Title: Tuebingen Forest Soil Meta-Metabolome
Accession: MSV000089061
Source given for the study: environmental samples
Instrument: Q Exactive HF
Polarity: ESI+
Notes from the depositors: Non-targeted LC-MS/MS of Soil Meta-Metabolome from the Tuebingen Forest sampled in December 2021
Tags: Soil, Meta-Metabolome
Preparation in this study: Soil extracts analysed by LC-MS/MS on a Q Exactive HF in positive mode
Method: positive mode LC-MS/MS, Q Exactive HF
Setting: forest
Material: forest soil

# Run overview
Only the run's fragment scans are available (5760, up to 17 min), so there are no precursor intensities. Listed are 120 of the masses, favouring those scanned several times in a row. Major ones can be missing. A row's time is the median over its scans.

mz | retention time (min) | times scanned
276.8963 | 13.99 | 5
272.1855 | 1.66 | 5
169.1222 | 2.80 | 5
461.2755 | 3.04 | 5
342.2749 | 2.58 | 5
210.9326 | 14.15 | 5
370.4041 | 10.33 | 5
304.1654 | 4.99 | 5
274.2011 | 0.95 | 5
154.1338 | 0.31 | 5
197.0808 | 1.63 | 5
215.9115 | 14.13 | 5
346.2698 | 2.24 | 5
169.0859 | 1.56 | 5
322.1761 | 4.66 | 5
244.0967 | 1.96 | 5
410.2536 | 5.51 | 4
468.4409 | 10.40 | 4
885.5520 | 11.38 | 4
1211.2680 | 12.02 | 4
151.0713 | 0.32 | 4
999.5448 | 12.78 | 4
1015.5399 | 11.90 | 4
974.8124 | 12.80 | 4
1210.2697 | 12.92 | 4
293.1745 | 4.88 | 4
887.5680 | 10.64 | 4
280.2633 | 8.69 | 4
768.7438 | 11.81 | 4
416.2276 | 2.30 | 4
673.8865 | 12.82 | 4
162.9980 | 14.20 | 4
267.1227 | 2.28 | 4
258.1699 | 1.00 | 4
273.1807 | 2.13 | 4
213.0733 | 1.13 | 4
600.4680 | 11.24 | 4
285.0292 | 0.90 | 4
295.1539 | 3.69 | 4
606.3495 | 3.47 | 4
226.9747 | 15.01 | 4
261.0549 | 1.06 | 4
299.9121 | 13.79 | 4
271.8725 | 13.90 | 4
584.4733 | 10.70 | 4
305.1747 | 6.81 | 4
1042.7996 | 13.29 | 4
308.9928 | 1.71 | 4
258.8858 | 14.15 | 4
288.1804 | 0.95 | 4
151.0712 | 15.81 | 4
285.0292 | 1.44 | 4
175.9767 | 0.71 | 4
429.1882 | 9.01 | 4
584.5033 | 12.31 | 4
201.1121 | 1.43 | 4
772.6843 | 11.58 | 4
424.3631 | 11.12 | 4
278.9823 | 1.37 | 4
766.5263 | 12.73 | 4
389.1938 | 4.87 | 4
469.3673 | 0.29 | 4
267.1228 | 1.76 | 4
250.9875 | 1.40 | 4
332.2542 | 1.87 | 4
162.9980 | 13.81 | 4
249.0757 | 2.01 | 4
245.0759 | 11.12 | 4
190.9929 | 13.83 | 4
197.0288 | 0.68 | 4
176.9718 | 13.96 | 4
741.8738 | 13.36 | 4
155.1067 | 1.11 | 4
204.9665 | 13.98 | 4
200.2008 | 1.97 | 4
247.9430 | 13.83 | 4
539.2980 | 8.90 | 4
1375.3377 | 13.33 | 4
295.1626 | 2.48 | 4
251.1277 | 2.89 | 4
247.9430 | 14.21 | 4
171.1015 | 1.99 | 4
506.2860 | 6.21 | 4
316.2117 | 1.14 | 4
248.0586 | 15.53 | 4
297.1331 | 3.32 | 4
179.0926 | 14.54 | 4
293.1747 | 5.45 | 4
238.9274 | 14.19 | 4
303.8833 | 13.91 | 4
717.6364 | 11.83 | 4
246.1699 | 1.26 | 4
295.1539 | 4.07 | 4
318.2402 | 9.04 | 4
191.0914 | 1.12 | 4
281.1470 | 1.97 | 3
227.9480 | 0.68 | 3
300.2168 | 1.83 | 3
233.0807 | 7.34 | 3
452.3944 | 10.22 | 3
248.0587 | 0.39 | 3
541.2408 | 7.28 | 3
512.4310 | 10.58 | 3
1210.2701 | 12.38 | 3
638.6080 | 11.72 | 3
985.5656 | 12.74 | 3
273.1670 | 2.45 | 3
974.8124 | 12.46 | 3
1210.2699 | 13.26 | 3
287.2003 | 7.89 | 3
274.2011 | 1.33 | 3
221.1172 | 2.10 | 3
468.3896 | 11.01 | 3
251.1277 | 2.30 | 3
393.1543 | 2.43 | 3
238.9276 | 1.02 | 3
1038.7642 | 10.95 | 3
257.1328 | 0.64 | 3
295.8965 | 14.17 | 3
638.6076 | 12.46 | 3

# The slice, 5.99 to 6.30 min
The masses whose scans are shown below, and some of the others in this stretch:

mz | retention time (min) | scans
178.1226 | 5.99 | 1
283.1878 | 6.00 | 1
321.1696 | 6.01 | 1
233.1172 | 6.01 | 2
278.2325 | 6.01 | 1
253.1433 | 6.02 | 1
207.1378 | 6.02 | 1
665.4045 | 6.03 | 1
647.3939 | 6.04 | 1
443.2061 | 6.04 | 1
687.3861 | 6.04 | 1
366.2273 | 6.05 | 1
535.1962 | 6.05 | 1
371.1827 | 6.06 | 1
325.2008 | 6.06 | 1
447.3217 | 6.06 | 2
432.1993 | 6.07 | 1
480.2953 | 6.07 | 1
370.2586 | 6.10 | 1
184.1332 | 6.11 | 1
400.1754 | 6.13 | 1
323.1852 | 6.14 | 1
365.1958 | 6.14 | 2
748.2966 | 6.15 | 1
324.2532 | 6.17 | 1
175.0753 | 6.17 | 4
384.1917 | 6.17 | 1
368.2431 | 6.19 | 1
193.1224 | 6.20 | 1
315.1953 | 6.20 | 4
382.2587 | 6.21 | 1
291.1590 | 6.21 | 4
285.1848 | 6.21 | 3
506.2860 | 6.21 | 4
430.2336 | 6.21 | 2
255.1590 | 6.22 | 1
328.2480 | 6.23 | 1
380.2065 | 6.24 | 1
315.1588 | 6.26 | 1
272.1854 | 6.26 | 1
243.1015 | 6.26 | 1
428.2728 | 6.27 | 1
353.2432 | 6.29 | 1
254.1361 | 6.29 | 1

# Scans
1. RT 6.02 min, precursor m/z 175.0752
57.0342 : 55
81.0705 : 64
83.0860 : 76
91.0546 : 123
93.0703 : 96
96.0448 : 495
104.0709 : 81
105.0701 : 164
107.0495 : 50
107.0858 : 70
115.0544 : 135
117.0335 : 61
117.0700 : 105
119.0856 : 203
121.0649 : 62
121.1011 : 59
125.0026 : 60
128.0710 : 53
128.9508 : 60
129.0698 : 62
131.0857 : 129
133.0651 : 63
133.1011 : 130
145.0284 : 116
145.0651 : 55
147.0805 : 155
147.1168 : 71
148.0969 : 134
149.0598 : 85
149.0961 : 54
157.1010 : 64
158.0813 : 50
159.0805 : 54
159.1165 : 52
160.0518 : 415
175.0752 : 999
Ion formula C11H11O2+; adduct and structure open.
Fragment ions: 57.0342: C3H5O+ (C8H6O lost); 91.0546: C7H7+ (C4H4O2 lost); 93.0703: C7H9+ (C4H2O2 lost); 105.0701: C8H9+ (C3H2O2 lost); 107.0495: C7H7O+ (C4H4O lost); 115.0544: C9H7+ (C2H4O2 lost); 117.0335: C8H5O+ (C3H6O lost); 117.0700: C9H9+ (C2H2O2 lost); 119.0856: C9H11+ (C2O2 lost); 121.0649: C8H9O+ (C3H2O lost); 129.0698: C10H9+ (CH2O2 lost); 133.0651: C9H9O+ (C2H2O lost); 145.0284: C9H5O2+ (C2H6 lost); 145.0651: C10H9O+ (CH2O lost); 149.0598: C9H9O2+ (C2H2 lost); 160.0518: C10H8O2+•; 175.0752: C11H11O2+ (precursor)

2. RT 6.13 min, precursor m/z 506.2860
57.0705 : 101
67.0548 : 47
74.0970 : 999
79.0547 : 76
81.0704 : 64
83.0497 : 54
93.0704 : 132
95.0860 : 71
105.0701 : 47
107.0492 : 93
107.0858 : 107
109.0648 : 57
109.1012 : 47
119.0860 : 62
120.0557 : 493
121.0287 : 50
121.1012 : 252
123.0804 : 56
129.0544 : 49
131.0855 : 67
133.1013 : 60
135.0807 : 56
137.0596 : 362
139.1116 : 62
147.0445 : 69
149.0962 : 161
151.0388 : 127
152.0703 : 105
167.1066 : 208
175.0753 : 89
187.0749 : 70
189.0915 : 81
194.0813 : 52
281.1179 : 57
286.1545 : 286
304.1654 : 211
By mass alone: 139.1116 C9H15O+, 120.0557 C6H6N3+, 119.0860 C9H11+, 109.0648 C7H9O+, 107.0858 C8H11+, 107.0492 C7H7O+, 95.0860 C7H11+, 93.0704 C7H9+, 83.0497 C5H7O+, 81.0704 C6H9+, 79.0547 C6H7+, 74.0970 C4H12N+, 57.0705 C4H9+.

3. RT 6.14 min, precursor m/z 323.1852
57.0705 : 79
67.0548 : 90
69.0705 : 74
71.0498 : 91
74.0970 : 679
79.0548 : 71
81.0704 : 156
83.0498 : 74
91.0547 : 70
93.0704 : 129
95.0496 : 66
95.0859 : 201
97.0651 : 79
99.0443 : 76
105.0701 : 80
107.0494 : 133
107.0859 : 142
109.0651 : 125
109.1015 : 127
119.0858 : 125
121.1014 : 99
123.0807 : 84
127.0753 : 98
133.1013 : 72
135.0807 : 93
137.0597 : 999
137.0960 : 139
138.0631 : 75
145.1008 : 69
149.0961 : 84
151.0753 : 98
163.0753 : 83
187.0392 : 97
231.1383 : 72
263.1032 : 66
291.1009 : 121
Ion C18H27O5+, likely [M+H]+ of C18H26O5; structure open.
Fragment ions: 57.0705: C4H9+; 67.0548: C5H7+; 69.0705: C5H9+; 71.0498: C4H7O+; 79.0548: C6H7+; 81.0704: C6H9+; 83.0498: C5H7O+; 91.0547: C7H7+; 93.0704: C7H9+; 95.0496: C6H7O+; 95.0859: C7H11+; 97.0651: C6H9O+; 99.0443: C5H7O2+; 105.0701: C8H9+; 107.0494: C7H7O+; 107.0859: C8H11+; 109.0651: C7H9O+; 109.1015: C8H13+; 119.0858: C9H11+; 127.0753: C7H11O2+ (C11H16O3 lost); 137.0597: C8H9O2+ (C10H18O3 lost); 137.0960: C9H13O+ (C9H14O4 lost); 151.0753: C9H11O2+ (C9H16O3 lost); 163.0753: C10H11O2+ (C8H16O3 lost); 231.1383: C15H19O2+ (C3H8O3 lost)

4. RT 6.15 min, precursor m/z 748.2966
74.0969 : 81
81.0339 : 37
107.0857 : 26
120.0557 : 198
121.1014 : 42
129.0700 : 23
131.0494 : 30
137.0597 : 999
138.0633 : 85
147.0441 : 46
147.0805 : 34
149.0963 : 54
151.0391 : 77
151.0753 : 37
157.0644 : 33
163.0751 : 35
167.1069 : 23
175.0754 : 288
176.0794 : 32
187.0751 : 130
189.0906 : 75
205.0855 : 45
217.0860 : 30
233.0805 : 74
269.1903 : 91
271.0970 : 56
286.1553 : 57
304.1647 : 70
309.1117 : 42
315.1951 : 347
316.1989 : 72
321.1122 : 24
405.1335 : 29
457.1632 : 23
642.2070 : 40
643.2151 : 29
Best ion formula, uncertain: C40H46NO13+. Likely class: Furanoid lignans.
Fragment ions: 137.0597: C8H9O2+; 147.0441: C9H7O2+; 151.0391: C8H7O3+; 175.0754: C11H11O2+; 187.0751: C12H11O2+; 189.0906: C12H13O2+; 205.0855: C12H13O3+; 233.0805: C13H13O4+; 269.1903: C19H25O+; 271.0970: C16H15O4+

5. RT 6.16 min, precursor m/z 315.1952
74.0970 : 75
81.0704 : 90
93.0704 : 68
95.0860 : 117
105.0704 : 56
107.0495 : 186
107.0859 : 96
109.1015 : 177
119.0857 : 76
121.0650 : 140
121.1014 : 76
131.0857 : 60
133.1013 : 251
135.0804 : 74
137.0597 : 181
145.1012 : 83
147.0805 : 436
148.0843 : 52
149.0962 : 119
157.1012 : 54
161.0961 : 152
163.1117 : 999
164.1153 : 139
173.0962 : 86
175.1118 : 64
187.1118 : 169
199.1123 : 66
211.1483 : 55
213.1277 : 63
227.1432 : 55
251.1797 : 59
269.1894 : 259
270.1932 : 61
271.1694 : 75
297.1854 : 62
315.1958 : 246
Ion formula C20H27O3+; adduct and structure open.
Fragment ions: 81.0704: C6H9+; 93.0704: C7H9+; 95.0860: C7H11+; 105.0704: C8H9+; 107.0495: C7H7O+; 107.0859: C8H11+; 109.1015: C8H13+; 119.0857: C9H11+ (C11H16O3 lost); 121.0650: C8H9O+ (C12H18O2 lost); 137.0597: C8H9O2+ (C12H18O lost); 157.1012: C12H13+ (C8H14O3 lost); 161.0961: C11H13O+ (C9H14O2 lost); 163.1117: C11H15O+ (C9H12O2 lost); 173.0962: C12H13O+ (C8H14O2 lost); 175.1118: C12H15O+ (C8H12O2 lost); 187.1118: C13H15O+ (C7H12O2 lost); 199.1123: C14H15O+ (C6H12O2 lost); 211.1483: C16H19+ (C4H8O3 lost); 213.1277: C15H17O+ (C5H10O2 lost); 227.1432: C16H19O+ (C4H8O2 lost); 251.1797: C19H23+ (CH2O2 + H2O lost); 271.1694: C18H23O2+ (C2H4O lost); 297.1854: C20H25O2+ (H2O lost); 315.1958: C20H27O3+ (precursor)

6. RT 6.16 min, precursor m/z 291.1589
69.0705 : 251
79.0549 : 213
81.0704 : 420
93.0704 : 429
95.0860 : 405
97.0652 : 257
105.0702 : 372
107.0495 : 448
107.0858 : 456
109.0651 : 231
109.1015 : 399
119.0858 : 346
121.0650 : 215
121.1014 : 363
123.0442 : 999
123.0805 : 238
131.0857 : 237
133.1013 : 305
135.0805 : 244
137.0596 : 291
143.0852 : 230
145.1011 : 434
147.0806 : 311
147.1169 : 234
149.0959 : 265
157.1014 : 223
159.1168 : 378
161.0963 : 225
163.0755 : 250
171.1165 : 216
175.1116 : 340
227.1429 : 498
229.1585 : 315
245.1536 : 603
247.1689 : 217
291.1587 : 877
Ion formula C17H23O4+; adduct and structure open.
Fragment ions: 69.0705: C5H9+; 79.0549: C6H7+; 81.0704: C6H9+; 93.0704: C7H9+ (C10H14O4 lost); 95.0860: C7H11+ (C10H12O4 lost); 97.0652: C6H9O+ (C11H14O3 lost); 105.0702: C8H9+ (C9H14O4 lost); 107.0495: C7H7O+ (C10H16O3 lost); 107.0858: C8H11+ (C9H12O4 lost); 109.0651: C7H9O+ (C10H14O3 lost); 109.1015: C8H13+ (C9H10O4 lost); 119.0858: C9H11+ (C8H12O4 lost); 121.0650: C8H9O+ (C9H14O3 lost); 123.0442: C7H7O2+ (C10H16O2 lost); 137.0596: C8H9O2+ (C9H14O2 lost); 143.0852: C11H11+ (C6H12O4 lost); 147.1169: C11H15+ (C6H8O4 lost); 157.1014: C12H13+ (C5H10O4 lost); 161.0963: C11H13O+ (C6H10O3 lost); 163.0755: C10H11O2+ (C7H12O2 lost); 171.1165: C13H15+ (C4H8O4 lost); 175.1116: C12H15O+ (C5H8O3 lost); 227.1429: C16H19O+ (CH2O2 + H2O lost); 229.1585: C16H21O+ (CH2O3 lost); 245.1536: C16H21O2+ (CH2O2 lost); 247.1689: C16H23O2+ (CO2 lost); 291.1587: C17H23O4+ (precursor)

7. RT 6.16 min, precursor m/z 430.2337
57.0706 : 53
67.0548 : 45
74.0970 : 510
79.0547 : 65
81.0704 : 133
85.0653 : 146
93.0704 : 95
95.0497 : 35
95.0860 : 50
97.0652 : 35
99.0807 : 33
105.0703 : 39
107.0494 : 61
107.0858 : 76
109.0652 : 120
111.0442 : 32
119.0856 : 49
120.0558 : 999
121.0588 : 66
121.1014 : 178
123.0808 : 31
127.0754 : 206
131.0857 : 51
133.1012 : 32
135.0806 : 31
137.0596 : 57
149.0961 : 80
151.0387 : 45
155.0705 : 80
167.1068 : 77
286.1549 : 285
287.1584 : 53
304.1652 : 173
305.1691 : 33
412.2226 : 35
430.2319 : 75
Formula C23H31N3O5 ([M+H]+), rings plus double bonds: 10. No structure assigned.
Fragment ions: 57.0706: C4H9+; 67.0548: C5H7+; 74.0970: C4H12N+; 79.0547: C6H7+; 81.0704: C6H9+; 85.0653: C5H9O+; 93.0704: C7H9+; 95.0860: C7H11+; 107.0494: C7H7O+; 107.0858: C8H11+; 109.0652: C7H9O+; 119.0856: C9H11+; 120.0558: C6H6N3+; 127.0754: C7H11O2+; 137.0596: C8H9O2+; 151.0387: C8H7O3+; 155.0705: C8H11O3+; 167.1068: C10H15O2+; 286.1549: C16H20N3O2+ (C7H12O3 lost); 430.2319: C23H32N3O5+ (precursor)

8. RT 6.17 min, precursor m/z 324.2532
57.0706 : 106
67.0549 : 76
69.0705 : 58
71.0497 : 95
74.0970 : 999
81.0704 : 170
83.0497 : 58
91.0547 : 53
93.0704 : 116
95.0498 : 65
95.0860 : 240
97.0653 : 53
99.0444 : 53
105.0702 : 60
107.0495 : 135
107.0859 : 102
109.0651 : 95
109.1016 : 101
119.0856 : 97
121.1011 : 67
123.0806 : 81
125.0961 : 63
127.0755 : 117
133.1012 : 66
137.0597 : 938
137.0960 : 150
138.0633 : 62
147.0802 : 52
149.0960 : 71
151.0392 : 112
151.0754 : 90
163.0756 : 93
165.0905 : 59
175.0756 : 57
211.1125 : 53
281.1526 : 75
Ion formula C19H34NO3+; adduct and structure open.
Fragment ions: 57.0706: C4H9+; 67.0549: C5H7+; 69.0705: C5H9+; 71.0497: C4H7O+; 81.0704: C6H9+; 83.0497: C5H7O+; 91.0547: C7H7+; 93.0704: C7H9+; 95.0498: C6H7O+; 95.0860: C7H11+; 97.0653: C6H9O+; 99.0444: C5H7O2+; 105.0702: C8H9+; 107.0495: C7H7O+; 107.0859: C8H11+; 109.0651: C7H9O+; 109.1016: C8H13+; 119.0856: C9H11+; 125.0961: C8H13O+ (C11H21NO2 lost); 127.0755: C7H11O2+ (C12H23NO lost); 137.0597: C8H9O2+ (C11H25NO lost); 137.0960: C9H13O+ (C10H21NO2 lost); 151.0392: C8H7O3+; 151.0754: C9H11O2+ (C10H23NO lost); 163.0756: C10H11O2+; 165.0905: C10H13O2+ (C9H21NO lost); 175.0756: C11H11O2+

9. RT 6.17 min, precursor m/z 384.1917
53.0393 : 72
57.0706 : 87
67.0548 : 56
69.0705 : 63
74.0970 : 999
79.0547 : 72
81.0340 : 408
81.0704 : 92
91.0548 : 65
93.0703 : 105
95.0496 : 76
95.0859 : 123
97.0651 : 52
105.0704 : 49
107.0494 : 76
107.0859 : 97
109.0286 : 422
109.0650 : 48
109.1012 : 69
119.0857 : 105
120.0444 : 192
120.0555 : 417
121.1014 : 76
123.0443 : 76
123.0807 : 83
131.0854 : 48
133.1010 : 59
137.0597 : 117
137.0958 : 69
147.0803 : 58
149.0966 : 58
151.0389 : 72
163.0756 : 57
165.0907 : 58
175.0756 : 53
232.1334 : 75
Ranked ion formulas (unconfirmed): C21H26N3O4+, score 0.80. Top candidate: [M+H]+ of C21H25N3O4. If C21H26N3O4+: assigned ions: 232.1334 C14H18NO2+, 175.0756 C11H11O2+, 165.0907 C10H13O2+, 163.0756 C10H11O2+, 151.0389 C8H7O3+, 137.0958 C9H13O+, 137.0597 C8H9O2+, 123.0443 C7H7O2+, 120.0555 C6H6N3+, 120.0444 C7H6NO+, 119.0857 C9H11+, 109.1012 C8H13+, 109.0650 C7H9O+, 109.0286 C6H5O2+, 107.0859 C8H11+, 107.0494 C7H7O+, 105.0704 C8H9+, 97.0651 C6H9O+, 95.0859 C7H11+, 95.0496 C6H7O+, 93.0703 C7H9+, 91.0548 C7H7+, 81.0704 C6H9+, 81.0340 C5H5O+, 79.0547 C6H7+, 74.0970 C4H12N+, 69.0705 C5H9+, 67.0548 C5H7+, 57.0706 C4H9+, 53.0393 C4H5+.

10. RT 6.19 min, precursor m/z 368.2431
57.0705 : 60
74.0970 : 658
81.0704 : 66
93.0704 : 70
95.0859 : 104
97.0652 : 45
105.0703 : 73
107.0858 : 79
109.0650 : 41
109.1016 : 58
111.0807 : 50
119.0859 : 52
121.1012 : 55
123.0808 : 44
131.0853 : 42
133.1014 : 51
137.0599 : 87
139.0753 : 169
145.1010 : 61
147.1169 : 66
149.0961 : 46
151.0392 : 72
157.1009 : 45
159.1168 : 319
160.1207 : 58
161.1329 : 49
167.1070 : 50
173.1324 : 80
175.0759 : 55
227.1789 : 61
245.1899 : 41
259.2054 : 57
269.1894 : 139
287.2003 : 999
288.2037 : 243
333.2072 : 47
Ion formula C20H34NO5+; adduct and structure open.
Fragment ions: 57.0705: C4H9+; 81.0704: C6H9+; 93.0704: C7H9+; 95.0859: C7H11+; 97.0652: C6H9O+; 105.0703: C8H9+; 107.0858: C8H11+; 109.0650: C7H9O+; 109.1016: C8H13+; 111.0807: C7H11O+; 119.0859: C9H11+; 137.0599: C8H9O2+; 139.0753: C8H11O2+; 147.1169: C11H15+; 151.0392: C8H7O3+; 157.1009: C12H13+; 161.1329: C12H17+; 167.1070: C10H15O2+; 173.1324: C13H17+ (C7H17NO5 lost); 175.0759: C11H11O2+; 245.1899: C17H25O+ (C3H9NO4 lost); 259.2054: C18H27O+ (C2H7NO4 lost); 287.2003: C19H27O2+; 333.2072: C20H29O4+ (H2O + NH3 lost)

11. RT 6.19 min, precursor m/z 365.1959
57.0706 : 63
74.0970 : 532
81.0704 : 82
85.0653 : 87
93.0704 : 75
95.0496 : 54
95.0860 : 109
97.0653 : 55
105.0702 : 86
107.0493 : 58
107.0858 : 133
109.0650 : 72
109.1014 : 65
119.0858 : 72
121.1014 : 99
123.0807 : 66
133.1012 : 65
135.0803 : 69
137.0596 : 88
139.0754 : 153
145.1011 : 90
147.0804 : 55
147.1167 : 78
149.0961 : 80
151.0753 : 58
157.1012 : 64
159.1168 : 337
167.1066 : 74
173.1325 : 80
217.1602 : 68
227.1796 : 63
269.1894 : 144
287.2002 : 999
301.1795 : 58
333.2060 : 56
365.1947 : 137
Ion formula C20H29O6+; adduct and structure open.
Fragment ions: 57.0706: C4H9+; 81.0704: C6H9+; 85.0653: C5H9O+; 93.0704: C7H9+; 95.0496: C6H7O+; 95.0860: C7H11+; 97.0653: C6H9O+; 105.0702: C8H9+; 107.0493: C7H7O+; 107.0858: C8H11+; 109.0650: C7H9O+; 109.1014: C8H13+; 119.0858: C9H11+; 137.0596: C8H9O2+; 139.0754: C8H11O2+; 147.1167: C11H15+; 151.0753: C9H11O2+; 157.1012: C12H13+; 167.1066: C10H15O2+ (C10H14O4 lost); 173.1325: C13H17+ (C7H12O6 lost); 217.1602: C15H21O+ (C5H8O5 lost); 227.1796: C17H23+ (C3H6O6 lost); 287.2002: C19H27O2+ (CH2O4 lost); 365.1947: C20H29O6+ (precursor)

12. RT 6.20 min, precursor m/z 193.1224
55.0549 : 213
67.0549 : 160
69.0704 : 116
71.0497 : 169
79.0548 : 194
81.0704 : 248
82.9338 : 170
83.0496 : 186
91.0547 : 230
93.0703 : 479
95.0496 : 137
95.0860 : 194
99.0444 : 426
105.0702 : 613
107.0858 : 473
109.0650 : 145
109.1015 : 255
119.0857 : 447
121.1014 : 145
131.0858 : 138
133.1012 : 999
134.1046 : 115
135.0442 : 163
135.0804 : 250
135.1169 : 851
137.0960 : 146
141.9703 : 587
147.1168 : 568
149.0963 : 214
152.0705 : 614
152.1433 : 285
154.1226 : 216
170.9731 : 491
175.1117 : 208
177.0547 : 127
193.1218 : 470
Ion formula C12H17O2+; adduct and structure open.
Fragment ions: 55.0549: C4H7+ (C8H10O2 lost); 67.0549: C5H7+ (C7H10O2 lost); 69.0704: C5H9+ (C7H8O2 lost); 71.0497: C4H7O+ (C8H10O lost); 79.0548: C6H7+ (C6H10O2 lost); 81.0704: C6H9+ (C6H8O2 lost); 83.0496: C5H7O+ (C7H10O lost); 91.0547: C7H7+ (C5H10O2 lost); 93.0703: C7H9+ (C5H8O2 lost); 95.0496: C6H7O+ (C6H10O lost); 95.0860: C7H11+ (C5H6O2 lost); 99.0444: C5H7O2+ (C7H10 lost); 105.0702: C8H9+ (C4H8O2 lost); 107.0858: C8H11+ (C4H6O2 lost); 109.0650: C7H9O+ (C5H8O lost); 109.1015: C8H13+ (C4H4O2 lost); 119.0857: C9H11+ (C3H6O2 lost); 135.0442: C8H7O2+ (C4H10 lost); 135.1169: C10H15+ (C2H2O2 lost); 137.0960: C9H13O+ (C3H4O lost); 147.1168: C11H15+ (CH2O2 lost); 175.1117: C12H15O+ (H2O lost); 193.1218: C12H17O2+ (precursor)

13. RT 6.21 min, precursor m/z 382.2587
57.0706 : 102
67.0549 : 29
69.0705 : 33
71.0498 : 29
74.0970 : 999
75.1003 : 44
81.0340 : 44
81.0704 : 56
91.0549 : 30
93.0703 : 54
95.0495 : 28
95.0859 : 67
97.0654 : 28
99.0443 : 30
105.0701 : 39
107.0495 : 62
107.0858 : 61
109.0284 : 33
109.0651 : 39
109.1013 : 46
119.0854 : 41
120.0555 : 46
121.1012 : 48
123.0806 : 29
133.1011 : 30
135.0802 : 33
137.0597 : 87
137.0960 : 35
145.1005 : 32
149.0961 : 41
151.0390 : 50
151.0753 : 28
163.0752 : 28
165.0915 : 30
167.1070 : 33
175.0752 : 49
Best ion formula, uncertain: C21H36NO5+.
Fragment ions: 57.0706: C4H9+; 81.0340: C5H5O+; 81.0704: C6H9+; 93.0703: C7H9+; 95.0859: C7H11+; 107.0495: C7H7O+; 107.0858: C8H11+; 109.1013: C8H13+; 119.0854: C9H11+; 137.0597: C8H9O2+; 151.0390: C8H7O3+; 175.0752: C11H11O2+

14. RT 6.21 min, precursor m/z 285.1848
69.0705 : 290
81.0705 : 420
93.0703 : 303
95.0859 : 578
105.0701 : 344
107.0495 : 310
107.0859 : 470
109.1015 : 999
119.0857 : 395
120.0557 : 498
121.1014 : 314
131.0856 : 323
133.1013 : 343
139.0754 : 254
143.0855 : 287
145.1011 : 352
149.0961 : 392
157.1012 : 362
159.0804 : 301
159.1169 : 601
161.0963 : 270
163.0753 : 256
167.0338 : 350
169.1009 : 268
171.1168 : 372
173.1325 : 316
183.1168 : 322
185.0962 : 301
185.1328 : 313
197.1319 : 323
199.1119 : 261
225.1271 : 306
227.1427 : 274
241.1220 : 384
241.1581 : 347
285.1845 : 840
Ion formula C19H25O2+; adduct and structure open.
Fragment ions: 69.0705: C5H9+; 81.0705: C6H9+; 93.0703: C7H9+ (C12H16O2 lost); 95.0859: C7H11+ (C12H14O2 lost); 105.0701: C8H9+ (C11H16O2 lost); 107.0495: C7H7O+ (C12H18O lost); 107.0859: C8H11+ (C11H14O2 lost); 109.1015: C8H13+ (C11H12O2 lost); 119.0857: C9H11+ (C10H14O2 lost); 139.0754: C8H11O2+ (C11H14 lost); 143.0855: C11H11+ (C8H14O2 lost); 157.1012: C12H13+ (C7H12O2 lost); 159.0804: C11H11O+ (C8H14O lost); 161.0963: C11H13O+ (C8H12O lost); 163.0753: C10H11O2+ (C9H14 lost); 169.1009: C13H13+ (C6H12O2 lost); 171.1168: C13H15+ (C6H10O2 lost); 173.1325: C13H17+ (C6H8O2 lost); 183.1168: C14H15+ (C5H10O2 lost); 185.0962: C13H13O+ (C6H12O lost); 185.1328: C14H17+ (C5H8O2 lost); 199.1119: C14H15O+ (C5H10O lost); 225.1271: C16H17O+ (C3H8O lost); 227.1427: C16H19O+ (C3H6O lost); 241.1220: C16H17O2+ (C3H8 lost); 285.1845: C19H25O2+ (precursor)

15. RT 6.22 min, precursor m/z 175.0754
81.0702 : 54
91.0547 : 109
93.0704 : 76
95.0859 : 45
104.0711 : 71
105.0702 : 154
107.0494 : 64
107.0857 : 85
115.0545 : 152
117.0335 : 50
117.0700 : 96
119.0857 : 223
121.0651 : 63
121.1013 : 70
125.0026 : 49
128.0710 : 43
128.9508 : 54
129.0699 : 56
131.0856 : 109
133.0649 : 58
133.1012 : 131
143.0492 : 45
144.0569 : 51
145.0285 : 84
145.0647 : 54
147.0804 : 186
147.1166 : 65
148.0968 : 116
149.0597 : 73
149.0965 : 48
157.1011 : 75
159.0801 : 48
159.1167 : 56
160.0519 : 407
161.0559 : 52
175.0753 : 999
Ion formula C11H11O2+; adduct and structure open.
Fragment ions: 91.0547: C7H7+ (C4H4O2 lost); 93.0704: C7H9+ (C4H2O2 lost); 105.0702: C8H9+ (C3H2O2 lost); 107.0494: C7H7O+ (C4H4O lost); 115.0545: C9H7+ (C2H4O2 lost); 117.0335: C8H5O+ (C3H6O lost); 117.0700: C9H9+ (C2H2O2 lost); 119.0857: C9H11+ (C2O2 lost); 121.0651: C8H9O+ (C3H2O lost); 129.0699: C10H9+ (CH2O2 lost); 133.0649: C9H9O+ (C2H2O lost); 143.0492: C10H7O+ (CH4O lost); 144.0569: C10H8O+•; 145.0285: C9H5O2+ (C2H6 lost); 145.0647: C10H9O+ (CH2O lost); 149.0597: C9H9O2+ (C2H2 lost); 160.0519: C10H8O2+•; 175.0753: C11H11O2+ (precursor)

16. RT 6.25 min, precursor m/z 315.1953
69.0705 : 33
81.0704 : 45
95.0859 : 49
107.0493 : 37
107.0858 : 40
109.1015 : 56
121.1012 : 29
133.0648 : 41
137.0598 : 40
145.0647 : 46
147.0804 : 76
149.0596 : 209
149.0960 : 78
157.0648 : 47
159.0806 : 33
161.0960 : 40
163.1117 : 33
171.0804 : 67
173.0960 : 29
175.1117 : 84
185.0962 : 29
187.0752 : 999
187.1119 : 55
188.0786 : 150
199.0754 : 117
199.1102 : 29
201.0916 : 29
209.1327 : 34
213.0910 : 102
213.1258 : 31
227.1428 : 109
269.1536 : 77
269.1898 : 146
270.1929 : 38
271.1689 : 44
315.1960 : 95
Ion formula C20H27O3+; adduct and structure open.
Fragment ions: 81.0704: C6H9+; 95.0859: C7H11+; 109.1015: C8H13+; 133.0648: C9H9O+ (C11H18O2 lost); 145.0647: C10H9O+ (C10H18O2 lost); 149.0596: C9H9O2+ (C11H18O lost); 157.0648: C11H9O+ (C9H18O2 lost); 171.0804: C12H11O+ (C8H16O2 lost); 175.1117: C12H15O+ (C8H12O2 lost); 187.0752: C12H11O2+ (C8H16O lost); 187.1119: C13H15O+ (C7H12O2 lost); 199.0754: C13H11O2+ (C7H16O lost); 213.0910: C14H13O2+ (C6H14O lost); 227.1428: C16H19O+ (C4H8O2 lost); 269.1536: C18H21O2+ (C2H6O lost); 269.1898: C19H25O+ (CH2O2 lost); 271.1689: C18H23O2+ (C2H4O lost); 315.1960: C20H27O3+ (precursor)

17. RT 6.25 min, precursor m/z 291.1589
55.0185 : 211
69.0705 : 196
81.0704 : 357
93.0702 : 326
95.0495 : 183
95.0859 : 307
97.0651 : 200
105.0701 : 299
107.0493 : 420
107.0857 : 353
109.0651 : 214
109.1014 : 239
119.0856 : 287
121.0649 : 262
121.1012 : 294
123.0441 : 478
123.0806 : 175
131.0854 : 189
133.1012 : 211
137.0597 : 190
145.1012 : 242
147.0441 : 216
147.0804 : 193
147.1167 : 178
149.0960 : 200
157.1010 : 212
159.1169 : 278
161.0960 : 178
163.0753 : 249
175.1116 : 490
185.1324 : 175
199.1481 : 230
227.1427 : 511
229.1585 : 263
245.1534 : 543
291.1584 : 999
Ion formula C17H23O4+; adduct and structure open.
Fragment ions: 55.0185: C3H3O+; 69.0705: C5H9+; 81.0704: C6H9+; 93.0702: C7H9+ (C10H14O4 lost); 95.0495: C6H7O+ (C11H16O3 lost); 95.0859: C7H11+ (C10H12O4 lost); 97.0651: C6H9O+ (C11H14O3 lost); 105.0701: C8H9+ (C9H14O4 lost); 107.0493: C7H7O+ (C10H16O3 lost); 107.0857: C8H11+ (C9H12O4 lost); 109.0651: C7H9O+ (C10H14O3 lost); 109.1014: C8H13+ (C9H10O4 lost); 119.0856: C9H11+ (C8H12O4 lost); 121.0649: C8H9O+ (C9H14O3 lost); 123.0441: C7H7O2+ (C10H16O2 lost); 137.0597: C8H9O2+ (C9H14O2 lost); 147.0441: C9H7O2+ (C8H16O2 lost); 147.1167: C11H15+ (C6H8O4 lost); 157.1010: C12H13+ (C5H10O4 lost); 161.0960: C11H13O+ (C6H10O3 lost); 163.0753: C10H11O2+ (C7H12O2 lost); 175.1116: C12H15O+ (C5H8O3 lost); 185.1324: C14H17+ (C3H6O4 lost); 199.1481: C15H19+ (C2H4O4 lost); 227.1427: C16H19O+ (CH2O2 + H2O lost); 229.1585: C16H21O+ (CH2O3 lost); 245.1534: C16H21O2+ (CH2O2 lost); 291.1584: C17H23O4+ (precursor)

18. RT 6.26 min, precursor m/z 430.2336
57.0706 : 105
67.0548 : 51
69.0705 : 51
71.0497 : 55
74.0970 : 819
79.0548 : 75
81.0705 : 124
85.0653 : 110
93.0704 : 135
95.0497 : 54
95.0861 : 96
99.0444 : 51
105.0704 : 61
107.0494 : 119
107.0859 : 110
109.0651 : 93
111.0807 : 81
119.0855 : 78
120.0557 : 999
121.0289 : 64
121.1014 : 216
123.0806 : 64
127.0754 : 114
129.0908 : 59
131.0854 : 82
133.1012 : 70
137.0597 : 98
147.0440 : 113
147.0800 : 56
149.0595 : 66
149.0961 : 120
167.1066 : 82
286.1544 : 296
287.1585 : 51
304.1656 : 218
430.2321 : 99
Ranked ion formulas (unconfirmed): C23H32N3O5+, score 0.73. Top candidate: [M+H]+ of C23H31N3O5. If C23H32N3O5+: peaks explained: 304.1656 C16H22N3O3+, 167.1066 C10H15O2+, 149.0595 C9H9O2+, 147.0440 C9H7O2+, 137.0597 C8H9O2+, 129.0908 C7H13O2+, 127.0754 C7H11O2+, 121.0289 C7H5O2+, 120.0557 C6H6N3+, 119.0855 C9H11+, 111.0807 C7H11O+, 109.0651 C7H9O+, 107.0859 C8H11+, 107.0494 C7H7O+, 105.0704 C8H9+, 99.0444 C5H7O2+, 95.0861 C7H11+, 95.0497 C6H7O+, 93.0704 C7H9+, 85.0653 C5H9O+, 81.0705 C6H9+, 79.0548 C6H7+, 74.0970 C4H12N+, 71.0497 C4H7O+, 69.0705 C5H9+, 67.0548 C5H7+, 57.0706 C4H9+.

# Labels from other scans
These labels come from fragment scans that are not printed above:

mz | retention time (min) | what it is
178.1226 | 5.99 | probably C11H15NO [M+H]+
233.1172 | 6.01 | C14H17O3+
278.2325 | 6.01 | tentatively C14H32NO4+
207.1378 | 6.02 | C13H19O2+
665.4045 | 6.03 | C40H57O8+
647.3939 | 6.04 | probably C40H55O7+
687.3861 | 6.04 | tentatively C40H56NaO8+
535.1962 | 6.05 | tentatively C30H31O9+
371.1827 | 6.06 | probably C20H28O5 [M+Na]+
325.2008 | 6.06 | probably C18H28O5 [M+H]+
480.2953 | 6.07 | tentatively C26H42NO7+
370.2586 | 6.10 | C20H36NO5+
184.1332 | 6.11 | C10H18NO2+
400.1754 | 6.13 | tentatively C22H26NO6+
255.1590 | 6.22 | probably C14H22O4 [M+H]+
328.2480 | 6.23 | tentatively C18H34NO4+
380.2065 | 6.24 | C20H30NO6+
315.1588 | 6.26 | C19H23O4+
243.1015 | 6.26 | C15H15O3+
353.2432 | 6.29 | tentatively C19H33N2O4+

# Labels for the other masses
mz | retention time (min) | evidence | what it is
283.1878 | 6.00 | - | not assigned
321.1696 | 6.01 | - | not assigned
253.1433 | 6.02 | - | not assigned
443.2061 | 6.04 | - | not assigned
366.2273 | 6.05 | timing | probably [M+NH4]+ of the molecule that gives 371.1827 (C20H28O5)
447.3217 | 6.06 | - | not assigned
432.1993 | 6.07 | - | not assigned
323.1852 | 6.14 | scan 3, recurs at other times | probably C18H26O5 [M+H]+ (perhaps background, or a peak's tail)
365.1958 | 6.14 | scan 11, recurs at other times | C20H29O6+ (perhaps background, or a peak's tail)
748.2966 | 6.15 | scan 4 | tentatively C40H46NO13+
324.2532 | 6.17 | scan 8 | C19H34NO3+
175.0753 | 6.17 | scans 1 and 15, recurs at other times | C11H11O2+ (perhaps background, or a peak's tail)
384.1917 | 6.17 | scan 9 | not assigned
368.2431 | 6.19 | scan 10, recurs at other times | C20H34NO5+ (perhaps background, or a peak's tail)
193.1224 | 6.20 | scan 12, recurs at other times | C12H17O2+ (perhaps background, or a peak's tail)
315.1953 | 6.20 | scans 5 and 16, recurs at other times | C20H27O3+ (perhaps background, or a peak's tail)
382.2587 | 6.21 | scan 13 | tentatively C21H36NO5+
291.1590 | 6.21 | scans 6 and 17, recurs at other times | C17H23O4+ (perhaps background, or a peak's tail)
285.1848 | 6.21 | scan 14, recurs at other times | C19H25O2+ (perhaps background, or a peak's tail)
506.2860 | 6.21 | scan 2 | not assigned
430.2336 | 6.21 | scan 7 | probably C23H31N3O5 [M+H]+
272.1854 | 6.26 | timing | probably [M+NH4]+ of the molecule that gives 255.1590 (C14H22O4)
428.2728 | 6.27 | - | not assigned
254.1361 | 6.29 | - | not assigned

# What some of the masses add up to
- At 6.06 min, 2 masses probably come from one molecule, C20H28O5: 371.1827 [M+Na]+ and 366.2273 [M+NH4]+.
- At 6.22 min, 2 masses probably come from one molecule, C14H22O4: 255.1590 [M+H]+ and 272.1854 [M+NH4]+.